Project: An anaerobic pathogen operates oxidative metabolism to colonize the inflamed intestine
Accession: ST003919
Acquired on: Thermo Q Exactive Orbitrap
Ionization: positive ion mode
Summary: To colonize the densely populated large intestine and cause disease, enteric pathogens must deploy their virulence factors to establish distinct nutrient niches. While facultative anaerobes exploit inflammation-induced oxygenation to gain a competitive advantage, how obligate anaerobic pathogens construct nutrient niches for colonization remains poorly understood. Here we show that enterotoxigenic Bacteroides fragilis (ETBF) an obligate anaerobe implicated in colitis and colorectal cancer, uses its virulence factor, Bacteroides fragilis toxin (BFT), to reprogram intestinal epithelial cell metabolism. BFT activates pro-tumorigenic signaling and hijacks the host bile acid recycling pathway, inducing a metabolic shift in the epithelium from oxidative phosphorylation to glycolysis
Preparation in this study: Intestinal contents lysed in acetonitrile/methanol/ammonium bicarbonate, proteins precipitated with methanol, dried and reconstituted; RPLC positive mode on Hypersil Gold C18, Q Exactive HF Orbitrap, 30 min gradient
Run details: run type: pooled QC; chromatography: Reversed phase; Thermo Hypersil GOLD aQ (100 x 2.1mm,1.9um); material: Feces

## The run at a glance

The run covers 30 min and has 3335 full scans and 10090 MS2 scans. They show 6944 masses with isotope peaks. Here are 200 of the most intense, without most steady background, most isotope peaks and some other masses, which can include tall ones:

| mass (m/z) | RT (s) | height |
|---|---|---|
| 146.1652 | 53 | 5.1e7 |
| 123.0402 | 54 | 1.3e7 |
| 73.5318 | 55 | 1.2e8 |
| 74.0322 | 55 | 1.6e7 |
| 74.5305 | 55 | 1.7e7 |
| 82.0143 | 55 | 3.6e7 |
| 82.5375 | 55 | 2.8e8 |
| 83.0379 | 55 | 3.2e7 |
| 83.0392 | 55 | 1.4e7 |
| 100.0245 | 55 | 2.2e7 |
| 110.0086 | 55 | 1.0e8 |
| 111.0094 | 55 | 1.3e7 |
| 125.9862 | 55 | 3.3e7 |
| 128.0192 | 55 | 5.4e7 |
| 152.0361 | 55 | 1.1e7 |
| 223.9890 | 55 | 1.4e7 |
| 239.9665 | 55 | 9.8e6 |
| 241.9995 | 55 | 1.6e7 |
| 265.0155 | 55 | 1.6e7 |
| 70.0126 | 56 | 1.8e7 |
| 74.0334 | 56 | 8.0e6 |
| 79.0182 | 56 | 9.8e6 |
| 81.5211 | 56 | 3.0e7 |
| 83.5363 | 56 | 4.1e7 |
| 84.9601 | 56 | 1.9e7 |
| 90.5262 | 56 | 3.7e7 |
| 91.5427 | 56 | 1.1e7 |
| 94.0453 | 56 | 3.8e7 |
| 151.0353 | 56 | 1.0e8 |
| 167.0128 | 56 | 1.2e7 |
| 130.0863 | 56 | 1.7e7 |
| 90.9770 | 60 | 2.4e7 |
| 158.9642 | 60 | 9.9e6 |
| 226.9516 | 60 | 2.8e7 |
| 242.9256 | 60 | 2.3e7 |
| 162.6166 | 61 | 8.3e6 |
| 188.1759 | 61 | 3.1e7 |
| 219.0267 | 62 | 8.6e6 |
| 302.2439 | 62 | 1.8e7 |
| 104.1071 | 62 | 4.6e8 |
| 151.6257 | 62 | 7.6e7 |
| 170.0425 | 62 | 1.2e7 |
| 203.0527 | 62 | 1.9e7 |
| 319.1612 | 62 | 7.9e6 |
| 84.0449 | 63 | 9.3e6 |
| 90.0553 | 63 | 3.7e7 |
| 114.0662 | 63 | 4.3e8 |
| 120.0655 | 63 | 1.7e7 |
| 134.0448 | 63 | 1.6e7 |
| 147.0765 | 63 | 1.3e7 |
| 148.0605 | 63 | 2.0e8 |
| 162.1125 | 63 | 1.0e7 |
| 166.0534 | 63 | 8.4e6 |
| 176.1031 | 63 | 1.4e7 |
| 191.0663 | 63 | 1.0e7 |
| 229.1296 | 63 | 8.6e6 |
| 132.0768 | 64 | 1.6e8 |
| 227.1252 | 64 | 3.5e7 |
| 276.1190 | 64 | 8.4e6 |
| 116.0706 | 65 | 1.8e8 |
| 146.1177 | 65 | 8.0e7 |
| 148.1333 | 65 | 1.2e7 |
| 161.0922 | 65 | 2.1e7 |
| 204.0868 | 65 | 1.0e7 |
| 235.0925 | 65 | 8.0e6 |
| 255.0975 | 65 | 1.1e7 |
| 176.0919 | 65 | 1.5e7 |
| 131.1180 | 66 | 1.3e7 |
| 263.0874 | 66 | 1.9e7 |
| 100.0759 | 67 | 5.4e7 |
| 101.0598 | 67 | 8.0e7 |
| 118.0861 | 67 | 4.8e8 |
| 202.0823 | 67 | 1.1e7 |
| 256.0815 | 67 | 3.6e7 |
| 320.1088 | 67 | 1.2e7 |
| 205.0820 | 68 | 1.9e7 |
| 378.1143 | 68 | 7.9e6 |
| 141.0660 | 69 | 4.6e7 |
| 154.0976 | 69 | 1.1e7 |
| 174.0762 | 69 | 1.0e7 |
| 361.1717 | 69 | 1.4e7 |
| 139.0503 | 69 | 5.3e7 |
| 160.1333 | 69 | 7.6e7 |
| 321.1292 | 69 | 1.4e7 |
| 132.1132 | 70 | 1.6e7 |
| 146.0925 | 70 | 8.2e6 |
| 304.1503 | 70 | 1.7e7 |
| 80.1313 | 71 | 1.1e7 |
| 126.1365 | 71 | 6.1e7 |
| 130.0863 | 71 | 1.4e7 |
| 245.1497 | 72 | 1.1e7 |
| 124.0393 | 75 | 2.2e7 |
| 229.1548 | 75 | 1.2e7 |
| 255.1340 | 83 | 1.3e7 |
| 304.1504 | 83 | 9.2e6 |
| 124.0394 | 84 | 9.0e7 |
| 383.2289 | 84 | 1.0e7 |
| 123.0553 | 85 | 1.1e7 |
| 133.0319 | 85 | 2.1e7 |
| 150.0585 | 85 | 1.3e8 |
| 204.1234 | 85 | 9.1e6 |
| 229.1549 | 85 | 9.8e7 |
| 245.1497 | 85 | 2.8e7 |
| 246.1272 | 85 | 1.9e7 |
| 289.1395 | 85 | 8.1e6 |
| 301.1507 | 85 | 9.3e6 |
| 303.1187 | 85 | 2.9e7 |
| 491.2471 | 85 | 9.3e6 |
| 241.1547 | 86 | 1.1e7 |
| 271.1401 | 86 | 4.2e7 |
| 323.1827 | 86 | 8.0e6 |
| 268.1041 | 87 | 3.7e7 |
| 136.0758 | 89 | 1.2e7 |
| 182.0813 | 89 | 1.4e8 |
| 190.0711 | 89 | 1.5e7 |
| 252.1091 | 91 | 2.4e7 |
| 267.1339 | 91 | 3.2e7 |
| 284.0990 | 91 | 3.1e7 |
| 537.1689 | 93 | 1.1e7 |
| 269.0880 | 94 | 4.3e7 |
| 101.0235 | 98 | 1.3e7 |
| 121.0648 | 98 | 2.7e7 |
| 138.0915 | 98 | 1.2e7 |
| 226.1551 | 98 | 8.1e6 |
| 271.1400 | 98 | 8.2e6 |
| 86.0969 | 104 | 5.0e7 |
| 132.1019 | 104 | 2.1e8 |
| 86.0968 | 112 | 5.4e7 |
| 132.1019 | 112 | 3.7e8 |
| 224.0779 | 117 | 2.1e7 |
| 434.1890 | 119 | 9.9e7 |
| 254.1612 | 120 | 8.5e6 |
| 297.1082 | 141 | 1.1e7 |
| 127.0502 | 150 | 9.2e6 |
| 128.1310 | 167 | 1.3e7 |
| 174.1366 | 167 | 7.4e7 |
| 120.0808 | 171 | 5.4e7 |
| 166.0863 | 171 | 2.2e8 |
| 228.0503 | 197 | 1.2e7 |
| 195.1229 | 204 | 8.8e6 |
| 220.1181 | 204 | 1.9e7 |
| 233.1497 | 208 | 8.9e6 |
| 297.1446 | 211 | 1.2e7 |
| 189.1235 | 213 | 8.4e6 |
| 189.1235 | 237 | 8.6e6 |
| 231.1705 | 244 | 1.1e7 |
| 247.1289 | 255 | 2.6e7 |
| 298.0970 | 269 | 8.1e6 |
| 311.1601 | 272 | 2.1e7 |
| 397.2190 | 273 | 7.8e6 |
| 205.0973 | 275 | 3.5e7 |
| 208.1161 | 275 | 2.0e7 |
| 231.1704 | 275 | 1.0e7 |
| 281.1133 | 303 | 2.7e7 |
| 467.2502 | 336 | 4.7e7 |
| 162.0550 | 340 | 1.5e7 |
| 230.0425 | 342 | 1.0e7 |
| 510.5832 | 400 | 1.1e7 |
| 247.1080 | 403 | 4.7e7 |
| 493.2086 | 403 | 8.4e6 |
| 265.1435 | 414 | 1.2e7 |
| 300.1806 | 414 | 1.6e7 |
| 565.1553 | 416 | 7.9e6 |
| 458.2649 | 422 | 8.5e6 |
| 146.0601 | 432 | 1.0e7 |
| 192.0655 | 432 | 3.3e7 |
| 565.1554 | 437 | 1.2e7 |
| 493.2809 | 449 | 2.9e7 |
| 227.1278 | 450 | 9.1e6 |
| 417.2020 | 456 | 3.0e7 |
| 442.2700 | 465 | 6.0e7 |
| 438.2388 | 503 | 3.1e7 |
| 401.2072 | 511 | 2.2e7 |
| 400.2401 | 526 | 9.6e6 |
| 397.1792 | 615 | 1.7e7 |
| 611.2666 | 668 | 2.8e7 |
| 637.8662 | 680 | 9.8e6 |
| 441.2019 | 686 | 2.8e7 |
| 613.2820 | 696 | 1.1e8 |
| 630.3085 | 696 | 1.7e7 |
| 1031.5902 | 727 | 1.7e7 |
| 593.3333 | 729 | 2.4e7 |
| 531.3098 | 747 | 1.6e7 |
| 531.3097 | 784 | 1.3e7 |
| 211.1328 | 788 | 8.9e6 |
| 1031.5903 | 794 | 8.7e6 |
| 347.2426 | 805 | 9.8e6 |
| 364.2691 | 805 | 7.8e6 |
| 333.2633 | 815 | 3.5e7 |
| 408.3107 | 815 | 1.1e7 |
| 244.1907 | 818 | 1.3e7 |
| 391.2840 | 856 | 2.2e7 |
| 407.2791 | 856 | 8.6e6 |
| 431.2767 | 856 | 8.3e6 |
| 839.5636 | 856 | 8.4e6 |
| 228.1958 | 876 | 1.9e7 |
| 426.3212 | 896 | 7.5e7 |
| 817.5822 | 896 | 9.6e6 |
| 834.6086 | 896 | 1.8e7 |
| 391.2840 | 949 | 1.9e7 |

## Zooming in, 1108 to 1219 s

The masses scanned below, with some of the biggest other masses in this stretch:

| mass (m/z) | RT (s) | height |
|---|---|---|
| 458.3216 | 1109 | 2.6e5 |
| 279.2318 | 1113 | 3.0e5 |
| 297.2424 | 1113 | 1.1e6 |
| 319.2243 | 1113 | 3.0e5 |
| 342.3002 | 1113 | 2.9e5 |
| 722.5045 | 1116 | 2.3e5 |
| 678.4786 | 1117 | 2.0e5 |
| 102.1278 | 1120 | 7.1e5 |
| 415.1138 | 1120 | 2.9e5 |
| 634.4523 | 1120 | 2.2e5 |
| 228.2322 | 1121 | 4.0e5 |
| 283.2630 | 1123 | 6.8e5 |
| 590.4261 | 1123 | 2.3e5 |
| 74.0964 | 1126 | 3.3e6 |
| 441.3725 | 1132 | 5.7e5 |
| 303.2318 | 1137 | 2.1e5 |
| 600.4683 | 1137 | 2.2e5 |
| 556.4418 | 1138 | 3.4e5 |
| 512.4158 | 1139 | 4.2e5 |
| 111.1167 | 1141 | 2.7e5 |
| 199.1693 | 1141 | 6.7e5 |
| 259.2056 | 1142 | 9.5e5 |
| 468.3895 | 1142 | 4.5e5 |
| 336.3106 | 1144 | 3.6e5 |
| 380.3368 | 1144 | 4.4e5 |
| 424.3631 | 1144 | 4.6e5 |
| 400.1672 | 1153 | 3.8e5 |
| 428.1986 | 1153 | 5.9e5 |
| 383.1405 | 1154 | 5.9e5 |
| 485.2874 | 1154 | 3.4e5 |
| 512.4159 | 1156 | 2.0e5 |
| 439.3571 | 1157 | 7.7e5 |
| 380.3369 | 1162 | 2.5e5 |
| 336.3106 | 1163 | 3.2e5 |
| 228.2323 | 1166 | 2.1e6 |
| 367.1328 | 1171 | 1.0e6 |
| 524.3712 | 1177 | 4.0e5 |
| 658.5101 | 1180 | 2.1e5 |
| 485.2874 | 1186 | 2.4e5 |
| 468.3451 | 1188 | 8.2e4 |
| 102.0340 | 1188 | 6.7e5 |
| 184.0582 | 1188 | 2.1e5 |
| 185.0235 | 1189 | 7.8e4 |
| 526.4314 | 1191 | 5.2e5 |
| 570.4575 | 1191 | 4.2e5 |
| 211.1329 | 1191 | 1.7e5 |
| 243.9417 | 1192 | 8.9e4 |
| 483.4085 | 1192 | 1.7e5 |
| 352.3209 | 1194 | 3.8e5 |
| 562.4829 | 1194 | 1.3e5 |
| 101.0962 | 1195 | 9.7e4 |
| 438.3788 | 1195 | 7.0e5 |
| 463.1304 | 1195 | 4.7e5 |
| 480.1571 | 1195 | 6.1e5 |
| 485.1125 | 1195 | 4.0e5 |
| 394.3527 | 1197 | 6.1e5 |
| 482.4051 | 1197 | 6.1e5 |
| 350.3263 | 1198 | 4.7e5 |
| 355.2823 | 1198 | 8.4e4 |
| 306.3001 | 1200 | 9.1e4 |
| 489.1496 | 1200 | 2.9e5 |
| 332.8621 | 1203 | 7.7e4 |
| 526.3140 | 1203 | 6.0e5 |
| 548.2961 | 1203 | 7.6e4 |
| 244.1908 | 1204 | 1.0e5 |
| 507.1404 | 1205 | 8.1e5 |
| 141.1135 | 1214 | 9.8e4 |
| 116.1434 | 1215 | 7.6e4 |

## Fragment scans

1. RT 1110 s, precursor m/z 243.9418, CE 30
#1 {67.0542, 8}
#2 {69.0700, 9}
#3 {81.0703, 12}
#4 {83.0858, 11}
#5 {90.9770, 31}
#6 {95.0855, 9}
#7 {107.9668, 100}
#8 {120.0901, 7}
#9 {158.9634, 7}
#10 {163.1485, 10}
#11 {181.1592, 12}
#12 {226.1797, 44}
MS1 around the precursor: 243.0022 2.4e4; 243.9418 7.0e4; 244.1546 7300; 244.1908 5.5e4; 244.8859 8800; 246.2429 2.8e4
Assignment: Probably not a sample metabolite as such: salt cluster ion, C2H2NO7Na4+. Confidence 0.96.

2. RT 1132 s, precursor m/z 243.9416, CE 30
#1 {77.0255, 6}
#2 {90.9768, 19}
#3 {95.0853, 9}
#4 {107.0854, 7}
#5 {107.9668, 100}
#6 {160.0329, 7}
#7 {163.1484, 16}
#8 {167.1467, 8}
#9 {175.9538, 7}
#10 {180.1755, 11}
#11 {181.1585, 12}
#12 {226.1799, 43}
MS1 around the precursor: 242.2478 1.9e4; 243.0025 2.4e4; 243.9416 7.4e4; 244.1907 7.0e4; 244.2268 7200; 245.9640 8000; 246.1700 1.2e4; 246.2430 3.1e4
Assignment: Probably not a sample metabolite as such: salt cluster ion, C2H2NO7Na4+. Confidence 0.96. The spectrum may be mixed.

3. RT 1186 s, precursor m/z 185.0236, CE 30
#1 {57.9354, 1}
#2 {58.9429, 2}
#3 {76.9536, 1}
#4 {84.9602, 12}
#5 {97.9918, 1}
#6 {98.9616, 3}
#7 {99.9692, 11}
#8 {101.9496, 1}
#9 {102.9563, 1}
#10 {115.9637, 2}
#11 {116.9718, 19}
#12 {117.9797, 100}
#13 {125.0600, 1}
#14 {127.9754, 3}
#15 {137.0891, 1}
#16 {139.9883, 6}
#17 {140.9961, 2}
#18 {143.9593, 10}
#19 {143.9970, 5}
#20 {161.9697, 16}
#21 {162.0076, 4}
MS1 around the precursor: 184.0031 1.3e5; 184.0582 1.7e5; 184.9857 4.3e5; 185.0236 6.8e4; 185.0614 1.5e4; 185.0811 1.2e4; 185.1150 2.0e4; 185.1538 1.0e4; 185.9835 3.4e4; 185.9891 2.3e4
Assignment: Reads as inorganic or metal-containing ion. A better scan would help confirm this. Confidence 0.78. The spectrum may be mixed.

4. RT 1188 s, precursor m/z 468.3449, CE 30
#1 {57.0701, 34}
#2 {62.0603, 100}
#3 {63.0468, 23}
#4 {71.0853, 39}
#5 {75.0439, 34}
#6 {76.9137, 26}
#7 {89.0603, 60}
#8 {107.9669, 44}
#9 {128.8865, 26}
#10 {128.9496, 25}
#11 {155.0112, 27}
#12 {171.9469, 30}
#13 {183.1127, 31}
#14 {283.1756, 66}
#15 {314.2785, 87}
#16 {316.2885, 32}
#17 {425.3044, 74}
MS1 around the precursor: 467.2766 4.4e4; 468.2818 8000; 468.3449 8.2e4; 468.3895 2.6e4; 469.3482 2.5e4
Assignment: Ion formula probably C23H51NO6P+. Confidence 0.67.
Peaks: 57.0701 C4H9+; 62.0603 C2H8NO+; 71.0853 C5H11+; 75.0439 C3H7O2+; 155.0112 C3H8O5P+; 425.3044 C21H46O6P+ (C2H5N lost)

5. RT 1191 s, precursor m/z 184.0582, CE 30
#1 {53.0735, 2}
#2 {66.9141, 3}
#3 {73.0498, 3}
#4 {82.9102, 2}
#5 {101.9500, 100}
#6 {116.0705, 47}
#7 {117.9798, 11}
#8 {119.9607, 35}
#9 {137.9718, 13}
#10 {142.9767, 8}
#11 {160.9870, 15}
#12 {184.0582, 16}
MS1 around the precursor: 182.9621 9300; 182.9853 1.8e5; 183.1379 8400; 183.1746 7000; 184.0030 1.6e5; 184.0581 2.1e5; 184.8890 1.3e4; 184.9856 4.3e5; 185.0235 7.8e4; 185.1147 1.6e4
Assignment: Reads as inorganic or metal-containing ion. Confidence 0.80.

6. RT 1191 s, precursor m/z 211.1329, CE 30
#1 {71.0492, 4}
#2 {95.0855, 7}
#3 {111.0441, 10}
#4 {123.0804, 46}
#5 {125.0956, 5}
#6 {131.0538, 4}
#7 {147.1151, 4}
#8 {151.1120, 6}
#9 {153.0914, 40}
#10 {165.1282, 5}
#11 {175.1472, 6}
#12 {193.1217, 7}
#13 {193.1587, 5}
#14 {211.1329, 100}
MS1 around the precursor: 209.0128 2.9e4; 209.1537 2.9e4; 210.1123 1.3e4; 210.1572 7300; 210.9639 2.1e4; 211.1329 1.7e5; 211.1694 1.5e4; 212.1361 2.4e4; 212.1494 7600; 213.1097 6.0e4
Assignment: Ion C12H19O3+, likely [M+H]+ of C12H18O3; structure open. Confidence 0.81.
Peaks: 71.0492 C4H7O+ (C8H12O2 lost); 95.0855 C7H11+ (C5H8O3 lost); 111.0441 C6H7O2+ (C6H12O lost); 123.0804 C8H11O+ (C4H8O2 lost); 125.0956 C8H13O+ (C4H6O2 lost); 151.1120 C10H15O+ (C2H4O2 lost); 153.0914 C9H13O2+ (C3H6O lost); 165.1282 C11H17O+ (CH2O2 lost); 193.1217 C12H17O2+ (H2O lost); 211.1329 precursor

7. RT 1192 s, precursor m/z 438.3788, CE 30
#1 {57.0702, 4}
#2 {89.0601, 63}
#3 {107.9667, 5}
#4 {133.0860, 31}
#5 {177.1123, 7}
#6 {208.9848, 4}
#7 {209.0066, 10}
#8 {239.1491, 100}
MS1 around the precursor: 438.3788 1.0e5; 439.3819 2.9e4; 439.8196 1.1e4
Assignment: Ion C23H52NO6+, likely [M+NH4]+ of C23H48O6; structure open. Confidence 0.88. Class: Organooxygen compounds.
Ranked candidates for C23H48O6 [M+NH4]+: 2-[2-[2-[2-(2-tridecoxyethoxy)ethoxy]ethoxy]ethoxy]ethanol, CCCCCCCCCCCCCOCCOCCOCCOCCOCCO (0.13); CCCCCCCCCCCC(C)OCCOCCOCCOCCOCCO (in silico) (0.08); CCCCCCCC(CCCCC)OCCOCCOCCOCCOCCO (0.03); not listed (0.76)
Peaks: 239.1491 C10H23O6+ (C13H29N lost)

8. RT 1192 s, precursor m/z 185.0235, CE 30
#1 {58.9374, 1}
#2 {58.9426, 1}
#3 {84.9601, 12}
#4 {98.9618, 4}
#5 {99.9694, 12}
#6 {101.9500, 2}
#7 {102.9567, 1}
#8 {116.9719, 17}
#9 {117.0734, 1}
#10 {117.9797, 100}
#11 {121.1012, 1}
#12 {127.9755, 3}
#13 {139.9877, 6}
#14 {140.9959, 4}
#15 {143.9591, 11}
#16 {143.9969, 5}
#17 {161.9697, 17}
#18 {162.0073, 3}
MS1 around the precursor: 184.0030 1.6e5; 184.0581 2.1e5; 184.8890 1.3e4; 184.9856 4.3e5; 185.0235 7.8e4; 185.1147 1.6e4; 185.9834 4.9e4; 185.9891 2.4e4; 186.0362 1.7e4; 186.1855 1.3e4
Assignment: Reads as inorganic or metal-containing ion. Confidence 0.80. The spectrum may be mixed.

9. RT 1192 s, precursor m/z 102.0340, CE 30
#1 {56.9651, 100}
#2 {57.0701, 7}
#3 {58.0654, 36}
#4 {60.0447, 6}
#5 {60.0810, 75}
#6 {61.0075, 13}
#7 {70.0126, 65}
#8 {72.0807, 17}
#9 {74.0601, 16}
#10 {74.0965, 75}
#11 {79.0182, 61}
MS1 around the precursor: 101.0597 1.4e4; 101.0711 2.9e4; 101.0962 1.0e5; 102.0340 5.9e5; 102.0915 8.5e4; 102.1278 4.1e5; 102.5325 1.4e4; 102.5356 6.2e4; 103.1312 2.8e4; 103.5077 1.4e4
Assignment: Unknown. The spectrum may be mixed.

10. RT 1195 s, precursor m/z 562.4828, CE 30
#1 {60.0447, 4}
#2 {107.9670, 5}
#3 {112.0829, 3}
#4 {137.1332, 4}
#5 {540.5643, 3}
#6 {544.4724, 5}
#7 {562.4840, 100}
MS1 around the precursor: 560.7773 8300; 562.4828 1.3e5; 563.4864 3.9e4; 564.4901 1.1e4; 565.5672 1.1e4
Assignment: Ion formula probably C35H64NO4+. Confidence 0.74.
Ranked candidates for C35H63NO4 [M+H]+: 35-aminobacteriohopane-31,32,33,34-tetrol, CC(CC(O)C(O)C(O)C(O)CN)C1CCC2(C)C1CCC1(C)C2CCC2C3(C)CCCC(C)(C)C3CCC21C (0.46); not listed (0.54)
Peaks: 60.0447 C2H6NO+; 137.1332 C10H17+; 544.4724 C35H62NO3+ (H2O lost); 562.4840 precursor

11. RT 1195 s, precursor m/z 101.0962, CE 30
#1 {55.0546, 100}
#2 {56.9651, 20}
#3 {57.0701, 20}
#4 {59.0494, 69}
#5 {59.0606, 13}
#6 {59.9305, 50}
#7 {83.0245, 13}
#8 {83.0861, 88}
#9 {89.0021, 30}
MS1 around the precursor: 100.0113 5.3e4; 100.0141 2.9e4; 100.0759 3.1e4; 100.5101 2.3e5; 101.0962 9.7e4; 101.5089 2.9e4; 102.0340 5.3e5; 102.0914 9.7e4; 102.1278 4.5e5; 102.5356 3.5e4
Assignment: Ion C6H13O+, likely [M+H]+ of C6H12O; structure open. Confidence 0.90. The spectrum may be mixed.
Ranked candidates for C6H12O [M+H]+: Methyl isobutyl ketone, CC(=O)CC(C)C (0.34); 3-Hexen-1-ol, CCC=CCCO (0.03); Ethyl isopropyl ketone, CCC(=O)C(C)C (0.03); not listed (0.60)
Peaks: 55.0546 C4H7+ (C2H6O lost); 57.0701 C4H9+ (C2H4O lost); 59.0494 C3H7O+ (C3H6 lost); 83.0861 C6H11+ (H2O lost)

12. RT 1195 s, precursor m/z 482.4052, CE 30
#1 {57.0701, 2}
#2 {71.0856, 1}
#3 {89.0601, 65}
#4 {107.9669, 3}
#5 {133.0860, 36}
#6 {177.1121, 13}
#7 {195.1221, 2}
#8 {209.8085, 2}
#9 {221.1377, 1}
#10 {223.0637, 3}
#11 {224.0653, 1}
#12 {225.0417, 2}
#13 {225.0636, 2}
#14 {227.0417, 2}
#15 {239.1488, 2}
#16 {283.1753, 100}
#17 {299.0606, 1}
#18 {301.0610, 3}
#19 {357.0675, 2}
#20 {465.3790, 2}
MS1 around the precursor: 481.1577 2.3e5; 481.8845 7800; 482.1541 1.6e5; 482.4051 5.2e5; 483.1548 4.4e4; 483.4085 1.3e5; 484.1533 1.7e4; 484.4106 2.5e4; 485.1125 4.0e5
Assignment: Ion C25H56NO7+, likely [M+NH4]+ of C25H52O7; structure open. Confidence 0.81.
Ranked candidates for C25H52O7 [M+NH4]+: CCCCCCCCCCCCCOCCOCCOCCOCCOCCOCCO (0.13); CCCCCCCCCCCC(C)OCCOCCOCCOCCOCCOCCO (in silico) (0.07); not listed (0.80)
Peaks: 283.1753 C12H27O7+ (C13H29N lost)

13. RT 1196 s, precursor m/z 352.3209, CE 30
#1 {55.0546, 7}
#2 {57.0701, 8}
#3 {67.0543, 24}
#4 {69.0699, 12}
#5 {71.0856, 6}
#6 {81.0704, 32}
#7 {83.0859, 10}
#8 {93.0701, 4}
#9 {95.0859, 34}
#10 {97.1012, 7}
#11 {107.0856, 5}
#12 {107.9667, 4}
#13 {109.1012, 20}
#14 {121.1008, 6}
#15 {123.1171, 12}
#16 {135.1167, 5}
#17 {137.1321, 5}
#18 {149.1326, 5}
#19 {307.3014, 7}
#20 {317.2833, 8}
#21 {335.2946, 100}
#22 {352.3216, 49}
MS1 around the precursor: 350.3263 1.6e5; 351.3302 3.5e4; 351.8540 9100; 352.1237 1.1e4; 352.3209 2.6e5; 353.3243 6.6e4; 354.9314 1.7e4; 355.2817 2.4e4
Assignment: Tentatively the lipid FA 22:3 (C22H38O2, [M+NH4]+). Confidence 0.52.
Peaks: 55.0546 C4H7+; 57.0701 C4H9+; 67.0543 C5H7+; 69.0699 C5H9+; 71.0856 C5H11+; 81.0704 C6H9+; 83.0859 C6H11+; 93.0701 C7H9+; 95.0859 C7H11+; 97.1012 C7H13+; 107.0856 C8H11+; 109.1012 C8H13+; 121.1008 C9H13+; 123.1171 C9H15+; 135.1167 C10H15+; 137.1321 C10H17+; 149.1326 C11H17+; 317.2833 C22H37O+ (H2O + NH3 lost); 335.2946 C22H39O2+ (NH3 lost); 352.3216 precursor

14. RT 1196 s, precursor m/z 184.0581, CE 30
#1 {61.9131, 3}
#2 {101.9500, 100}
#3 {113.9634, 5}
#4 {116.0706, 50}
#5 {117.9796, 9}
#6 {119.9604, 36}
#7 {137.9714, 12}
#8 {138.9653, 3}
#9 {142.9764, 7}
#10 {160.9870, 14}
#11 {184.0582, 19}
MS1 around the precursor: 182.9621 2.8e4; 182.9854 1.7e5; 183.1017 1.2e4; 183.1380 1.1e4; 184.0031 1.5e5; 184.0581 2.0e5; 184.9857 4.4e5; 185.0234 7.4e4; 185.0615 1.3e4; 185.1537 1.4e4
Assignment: Reads as inorganic or metal-containing ion. Confidence 0.80.

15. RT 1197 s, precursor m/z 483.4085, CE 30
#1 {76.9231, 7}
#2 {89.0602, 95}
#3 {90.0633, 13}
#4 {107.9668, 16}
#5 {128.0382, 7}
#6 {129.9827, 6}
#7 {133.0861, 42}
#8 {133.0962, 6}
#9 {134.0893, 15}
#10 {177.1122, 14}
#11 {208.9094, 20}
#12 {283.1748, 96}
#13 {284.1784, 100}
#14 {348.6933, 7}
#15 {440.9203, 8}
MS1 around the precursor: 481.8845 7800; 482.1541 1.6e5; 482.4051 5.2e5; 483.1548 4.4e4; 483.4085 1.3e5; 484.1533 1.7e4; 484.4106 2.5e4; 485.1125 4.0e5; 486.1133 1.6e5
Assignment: Ion C25H56NO7+, likely [M+NH4]+ of C25H52O7; structure open. Confidence 0.87. Class: Organooxygen compounds. The selected precursor is its M+1 isotope peak.

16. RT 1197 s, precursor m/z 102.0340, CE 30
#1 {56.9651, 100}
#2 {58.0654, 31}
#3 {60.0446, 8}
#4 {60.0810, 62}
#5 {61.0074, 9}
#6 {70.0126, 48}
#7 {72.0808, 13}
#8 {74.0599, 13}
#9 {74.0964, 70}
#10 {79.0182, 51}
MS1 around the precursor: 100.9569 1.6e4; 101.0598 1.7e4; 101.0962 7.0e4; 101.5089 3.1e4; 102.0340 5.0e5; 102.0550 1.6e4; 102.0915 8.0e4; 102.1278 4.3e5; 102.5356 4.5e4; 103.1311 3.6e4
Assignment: No annotation. The spectrum may be mixed.

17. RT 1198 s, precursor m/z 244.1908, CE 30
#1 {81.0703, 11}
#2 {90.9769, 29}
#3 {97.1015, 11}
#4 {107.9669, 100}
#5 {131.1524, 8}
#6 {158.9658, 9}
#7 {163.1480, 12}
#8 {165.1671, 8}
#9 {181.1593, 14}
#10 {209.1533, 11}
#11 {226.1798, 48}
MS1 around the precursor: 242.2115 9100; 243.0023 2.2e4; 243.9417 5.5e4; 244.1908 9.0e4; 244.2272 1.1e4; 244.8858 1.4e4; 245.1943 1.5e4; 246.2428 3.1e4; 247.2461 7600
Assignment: Ion C13H26NO3+, likely [M+H]+ of C13H25NO3; structure open. Some main peaks are unassigned, so the spectrum may be mixed.

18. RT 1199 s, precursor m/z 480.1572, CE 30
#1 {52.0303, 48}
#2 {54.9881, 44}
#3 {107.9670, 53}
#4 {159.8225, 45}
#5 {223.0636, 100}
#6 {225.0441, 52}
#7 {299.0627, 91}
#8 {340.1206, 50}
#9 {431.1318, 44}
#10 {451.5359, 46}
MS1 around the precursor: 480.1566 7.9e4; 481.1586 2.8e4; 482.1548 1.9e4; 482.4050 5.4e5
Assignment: Reads as siloxane background ion. Confidence 0.69.

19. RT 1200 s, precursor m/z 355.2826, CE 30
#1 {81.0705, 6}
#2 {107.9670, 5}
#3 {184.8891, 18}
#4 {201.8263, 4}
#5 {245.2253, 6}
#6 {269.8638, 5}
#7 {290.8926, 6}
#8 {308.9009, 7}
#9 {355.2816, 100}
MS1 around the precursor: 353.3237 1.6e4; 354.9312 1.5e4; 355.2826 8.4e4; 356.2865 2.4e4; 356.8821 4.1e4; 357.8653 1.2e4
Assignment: The ion is C19H40NaO4+. Another ion of the same compound would help confirm this.

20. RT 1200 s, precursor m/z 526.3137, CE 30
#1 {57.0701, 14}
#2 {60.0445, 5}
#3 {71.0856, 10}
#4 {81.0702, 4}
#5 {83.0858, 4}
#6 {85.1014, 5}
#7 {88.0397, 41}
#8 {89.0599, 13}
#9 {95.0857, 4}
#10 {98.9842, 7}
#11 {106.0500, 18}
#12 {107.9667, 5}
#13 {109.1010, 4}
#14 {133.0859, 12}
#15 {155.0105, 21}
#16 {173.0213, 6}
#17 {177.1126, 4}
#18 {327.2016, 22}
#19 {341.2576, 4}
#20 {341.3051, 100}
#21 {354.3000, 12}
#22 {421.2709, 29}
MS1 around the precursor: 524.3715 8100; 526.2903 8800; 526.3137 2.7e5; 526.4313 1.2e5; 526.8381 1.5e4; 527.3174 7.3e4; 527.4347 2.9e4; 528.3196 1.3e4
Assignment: Level 3: C24H48NO9P | [M+H]+ | LPS 18:0 or isomer.
Peaks: 95.0857 C7H11+; 98.9842 H4O4P+; 106.0500 C3H8NO3+; 109.1010 C8H13+; 133.0859 C6H13O3+; 155.0105 C3H8O5P+; 173.0213 C3H10O6P+; 177.1126 C8H17O4+; 341.3051 C21H41O3+ (C3H8NO6P lost); 354.3000 C21H40NO3+ (C3H9O6P lost); 421.2709 C21H42O6P+ (C3H7NO3 lost)

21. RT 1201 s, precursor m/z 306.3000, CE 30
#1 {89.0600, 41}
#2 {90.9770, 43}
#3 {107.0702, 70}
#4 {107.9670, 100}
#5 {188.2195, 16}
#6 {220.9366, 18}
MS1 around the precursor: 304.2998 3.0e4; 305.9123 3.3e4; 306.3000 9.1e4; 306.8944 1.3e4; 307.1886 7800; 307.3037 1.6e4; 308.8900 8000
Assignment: Low-mass fragments fit 107.0702 C4H11O3+, 89.0600 C4H9O2+. Often a marker: 89.0600 (polyethylene glycol unit); isomers are possible.

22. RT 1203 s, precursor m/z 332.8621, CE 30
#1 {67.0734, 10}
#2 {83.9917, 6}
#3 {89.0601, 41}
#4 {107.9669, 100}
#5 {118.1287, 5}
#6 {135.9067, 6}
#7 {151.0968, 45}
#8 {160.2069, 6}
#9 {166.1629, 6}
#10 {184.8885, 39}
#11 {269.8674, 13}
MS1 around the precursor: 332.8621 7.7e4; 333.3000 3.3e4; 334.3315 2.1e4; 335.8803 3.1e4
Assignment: Reads as inorganic or metal-containing ion. Confidence 0.80.

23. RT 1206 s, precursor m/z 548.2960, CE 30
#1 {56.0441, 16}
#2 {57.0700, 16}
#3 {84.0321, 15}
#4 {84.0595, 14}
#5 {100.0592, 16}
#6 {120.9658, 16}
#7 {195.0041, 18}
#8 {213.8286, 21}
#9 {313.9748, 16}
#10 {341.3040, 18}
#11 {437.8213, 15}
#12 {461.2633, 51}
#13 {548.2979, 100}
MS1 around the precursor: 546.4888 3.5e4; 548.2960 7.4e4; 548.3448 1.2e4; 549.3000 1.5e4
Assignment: Elutes with scan 20, and together they fit one molecule, C24H48NO9P, as [M+H]+ there and [M+Na]+ here. Tentatively the lipid LPS 18:0 (C24H48NO9P, [M+Na]+).

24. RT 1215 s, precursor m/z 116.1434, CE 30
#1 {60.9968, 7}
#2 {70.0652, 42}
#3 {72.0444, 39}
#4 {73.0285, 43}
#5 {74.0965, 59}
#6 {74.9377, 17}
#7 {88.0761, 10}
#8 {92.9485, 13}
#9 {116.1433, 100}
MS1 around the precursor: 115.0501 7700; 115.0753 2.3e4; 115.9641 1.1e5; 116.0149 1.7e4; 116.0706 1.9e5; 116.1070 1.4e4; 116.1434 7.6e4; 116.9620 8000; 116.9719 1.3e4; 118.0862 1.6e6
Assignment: Ion formula probably C7H18N+. The spectrum may be mixed.

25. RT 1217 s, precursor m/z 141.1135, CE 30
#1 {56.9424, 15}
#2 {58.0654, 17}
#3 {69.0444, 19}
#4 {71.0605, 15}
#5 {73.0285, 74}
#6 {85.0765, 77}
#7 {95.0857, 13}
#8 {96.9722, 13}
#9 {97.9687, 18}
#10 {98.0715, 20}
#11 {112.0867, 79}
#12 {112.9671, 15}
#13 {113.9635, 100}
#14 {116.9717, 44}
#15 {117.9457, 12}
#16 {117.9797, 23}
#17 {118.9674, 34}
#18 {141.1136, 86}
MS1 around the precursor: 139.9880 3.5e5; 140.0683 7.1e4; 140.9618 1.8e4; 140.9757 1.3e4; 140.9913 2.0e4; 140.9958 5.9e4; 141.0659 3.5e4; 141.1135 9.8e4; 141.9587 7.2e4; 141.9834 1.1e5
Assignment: The ion is C6H13N4+. The spectrum may be mixed.

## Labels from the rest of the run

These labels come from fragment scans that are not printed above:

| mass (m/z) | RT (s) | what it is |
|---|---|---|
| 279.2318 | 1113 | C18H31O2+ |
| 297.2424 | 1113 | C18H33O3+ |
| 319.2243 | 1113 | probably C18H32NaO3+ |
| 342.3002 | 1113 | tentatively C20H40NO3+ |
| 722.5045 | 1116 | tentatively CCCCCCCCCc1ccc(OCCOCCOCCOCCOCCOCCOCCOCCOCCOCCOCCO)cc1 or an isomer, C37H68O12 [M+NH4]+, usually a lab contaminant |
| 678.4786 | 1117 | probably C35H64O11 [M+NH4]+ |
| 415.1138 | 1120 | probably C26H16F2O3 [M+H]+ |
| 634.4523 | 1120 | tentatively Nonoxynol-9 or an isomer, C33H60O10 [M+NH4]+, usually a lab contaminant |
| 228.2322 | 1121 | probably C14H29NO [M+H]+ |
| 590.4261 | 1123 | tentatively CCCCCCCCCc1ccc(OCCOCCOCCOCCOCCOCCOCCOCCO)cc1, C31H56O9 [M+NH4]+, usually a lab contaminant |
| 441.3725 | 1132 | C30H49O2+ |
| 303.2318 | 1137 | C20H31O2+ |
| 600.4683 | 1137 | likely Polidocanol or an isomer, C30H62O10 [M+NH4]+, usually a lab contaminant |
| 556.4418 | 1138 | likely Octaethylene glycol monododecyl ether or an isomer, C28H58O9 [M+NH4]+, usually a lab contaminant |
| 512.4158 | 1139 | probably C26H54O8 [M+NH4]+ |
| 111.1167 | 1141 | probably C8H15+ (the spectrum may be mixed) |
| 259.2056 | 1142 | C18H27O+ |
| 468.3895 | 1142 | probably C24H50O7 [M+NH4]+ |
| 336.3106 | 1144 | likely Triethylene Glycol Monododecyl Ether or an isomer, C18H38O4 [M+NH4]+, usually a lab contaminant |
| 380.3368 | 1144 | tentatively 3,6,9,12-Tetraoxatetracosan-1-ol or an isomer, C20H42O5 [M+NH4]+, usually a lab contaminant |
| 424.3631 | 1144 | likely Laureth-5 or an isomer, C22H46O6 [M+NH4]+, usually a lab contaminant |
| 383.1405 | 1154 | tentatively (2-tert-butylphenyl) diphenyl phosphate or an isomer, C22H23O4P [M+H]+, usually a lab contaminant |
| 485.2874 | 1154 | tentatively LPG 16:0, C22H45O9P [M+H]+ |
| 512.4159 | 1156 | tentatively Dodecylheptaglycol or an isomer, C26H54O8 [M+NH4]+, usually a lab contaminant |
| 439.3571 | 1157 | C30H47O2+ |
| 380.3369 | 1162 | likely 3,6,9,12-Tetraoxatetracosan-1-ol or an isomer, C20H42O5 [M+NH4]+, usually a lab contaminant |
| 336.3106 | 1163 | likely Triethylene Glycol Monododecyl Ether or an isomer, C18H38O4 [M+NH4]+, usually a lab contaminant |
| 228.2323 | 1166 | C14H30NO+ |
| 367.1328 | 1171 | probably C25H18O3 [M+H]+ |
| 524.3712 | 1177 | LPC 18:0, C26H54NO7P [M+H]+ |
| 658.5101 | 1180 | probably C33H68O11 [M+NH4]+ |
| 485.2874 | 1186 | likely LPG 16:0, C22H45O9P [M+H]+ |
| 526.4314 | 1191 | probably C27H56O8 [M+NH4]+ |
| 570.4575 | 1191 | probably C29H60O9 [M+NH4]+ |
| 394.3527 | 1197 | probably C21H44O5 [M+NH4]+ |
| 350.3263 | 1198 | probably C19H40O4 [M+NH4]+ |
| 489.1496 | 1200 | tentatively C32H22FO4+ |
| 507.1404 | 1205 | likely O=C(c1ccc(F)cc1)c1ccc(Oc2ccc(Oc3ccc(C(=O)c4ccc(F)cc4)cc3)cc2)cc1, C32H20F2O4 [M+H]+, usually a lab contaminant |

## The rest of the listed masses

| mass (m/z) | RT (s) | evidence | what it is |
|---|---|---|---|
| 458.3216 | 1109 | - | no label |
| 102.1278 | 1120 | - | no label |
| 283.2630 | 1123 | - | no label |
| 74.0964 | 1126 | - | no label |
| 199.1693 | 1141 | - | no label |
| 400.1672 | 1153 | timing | probably [M+NH4]+ of the molecule that gives 383.1405 (tentatively (2-tert-butylphenyl) diphenyl phosphate or an isomer), usually a lab contaminant |
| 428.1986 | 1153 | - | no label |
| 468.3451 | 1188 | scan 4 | tentatively C23H51NO6P+ |
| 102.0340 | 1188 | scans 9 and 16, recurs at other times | no label (perhaps background, or a peak's tail) |
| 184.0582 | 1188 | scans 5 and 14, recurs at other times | probably an inorganic or metal-containing ion (perhaps background, or a peak's tail) |
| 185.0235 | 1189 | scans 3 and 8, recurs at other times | probably an inorganic or metal-containing ion (perhaps background, or a peak's tail) |
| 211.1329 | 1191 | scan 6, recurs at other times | probably C12H18O3 [M+H]+ (perhaps background, or a peak's tail) |
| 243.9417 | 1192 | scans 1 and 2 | probably a salt cluster ion |
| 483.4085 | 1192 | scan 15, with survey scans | probably an isotope peak of 482.4051 |
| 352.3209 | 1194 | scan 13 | tentatively FA 22:3, C22H38O2 [M+NH4]+ |
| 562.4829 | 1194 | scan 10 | tentatively C35H64NO4+ |
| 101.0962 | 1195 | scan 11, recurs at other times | probably C6H12O [M+H]+ (the spectrum may be mixed) (perhaps background, or a peak's tail) |
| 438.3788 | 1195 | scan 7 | probably C23H48O6 [M+NH4]+ |
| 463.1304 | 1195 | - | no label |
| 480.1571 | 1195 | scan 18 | probably a siloxane background ion |
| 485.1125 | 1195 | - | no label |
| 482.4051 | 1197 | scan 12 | probably C25H52O7 [M+NH4]+ |
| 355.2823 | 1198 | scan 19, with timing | probably [M+Na]+ of the molecule that gives 350.3263 (C19H40O4) |
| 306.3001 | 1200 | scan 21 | no label |
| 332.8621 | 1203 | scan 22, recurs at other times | probably an inorganic or metal-containing ion (perhaps background, or a peak's tail) |
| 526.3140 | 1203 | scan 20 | tentatively LPS 18:0 or an isomer, C24H48NO9P [M+H]+ |
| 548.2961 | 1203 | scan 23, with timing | probably [M+Na]+ of the molecule that gives 526.3140 (tentatively LPS 18:0 or an isomer) |
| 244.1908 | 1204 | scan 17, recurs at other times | probably C13H25NO3 [M+H]+ (the spectrum may be mixed) (perhaps background, or a peak's tail) |
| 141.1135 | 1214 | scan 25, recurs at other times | probably C6H13N4+ (the spectrum may be mixed) (perhaps background, or a peak's tail) |
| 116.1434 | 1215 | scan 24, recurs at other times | tentatively C7H18N+ (the spectrum may be mixed) (perhaps background, or a peak's tail) |

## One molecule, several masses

- At 1154 s, 2 masses probably come from one molecule, tentatively (2-tert-butylphenyl) diphenyl phosphate or an isomer (C22H23O4P), usually a lab contaminant: 383.1405 [M+H]+ and 400.1672 [M+NH4]+.
- At 1198 s, 2 masses probably come from one molecule, C19H40O4: 350.3263 [M+NH4]+ and 355.2823 [M+Na]+.
- At 1203 s, 2 masses probably come from one molecule, tentatively LPS 18:0 or an isomer (C24H48NO9P): 526.3140 [M+H]+ and 548.2961 [M+Na]+.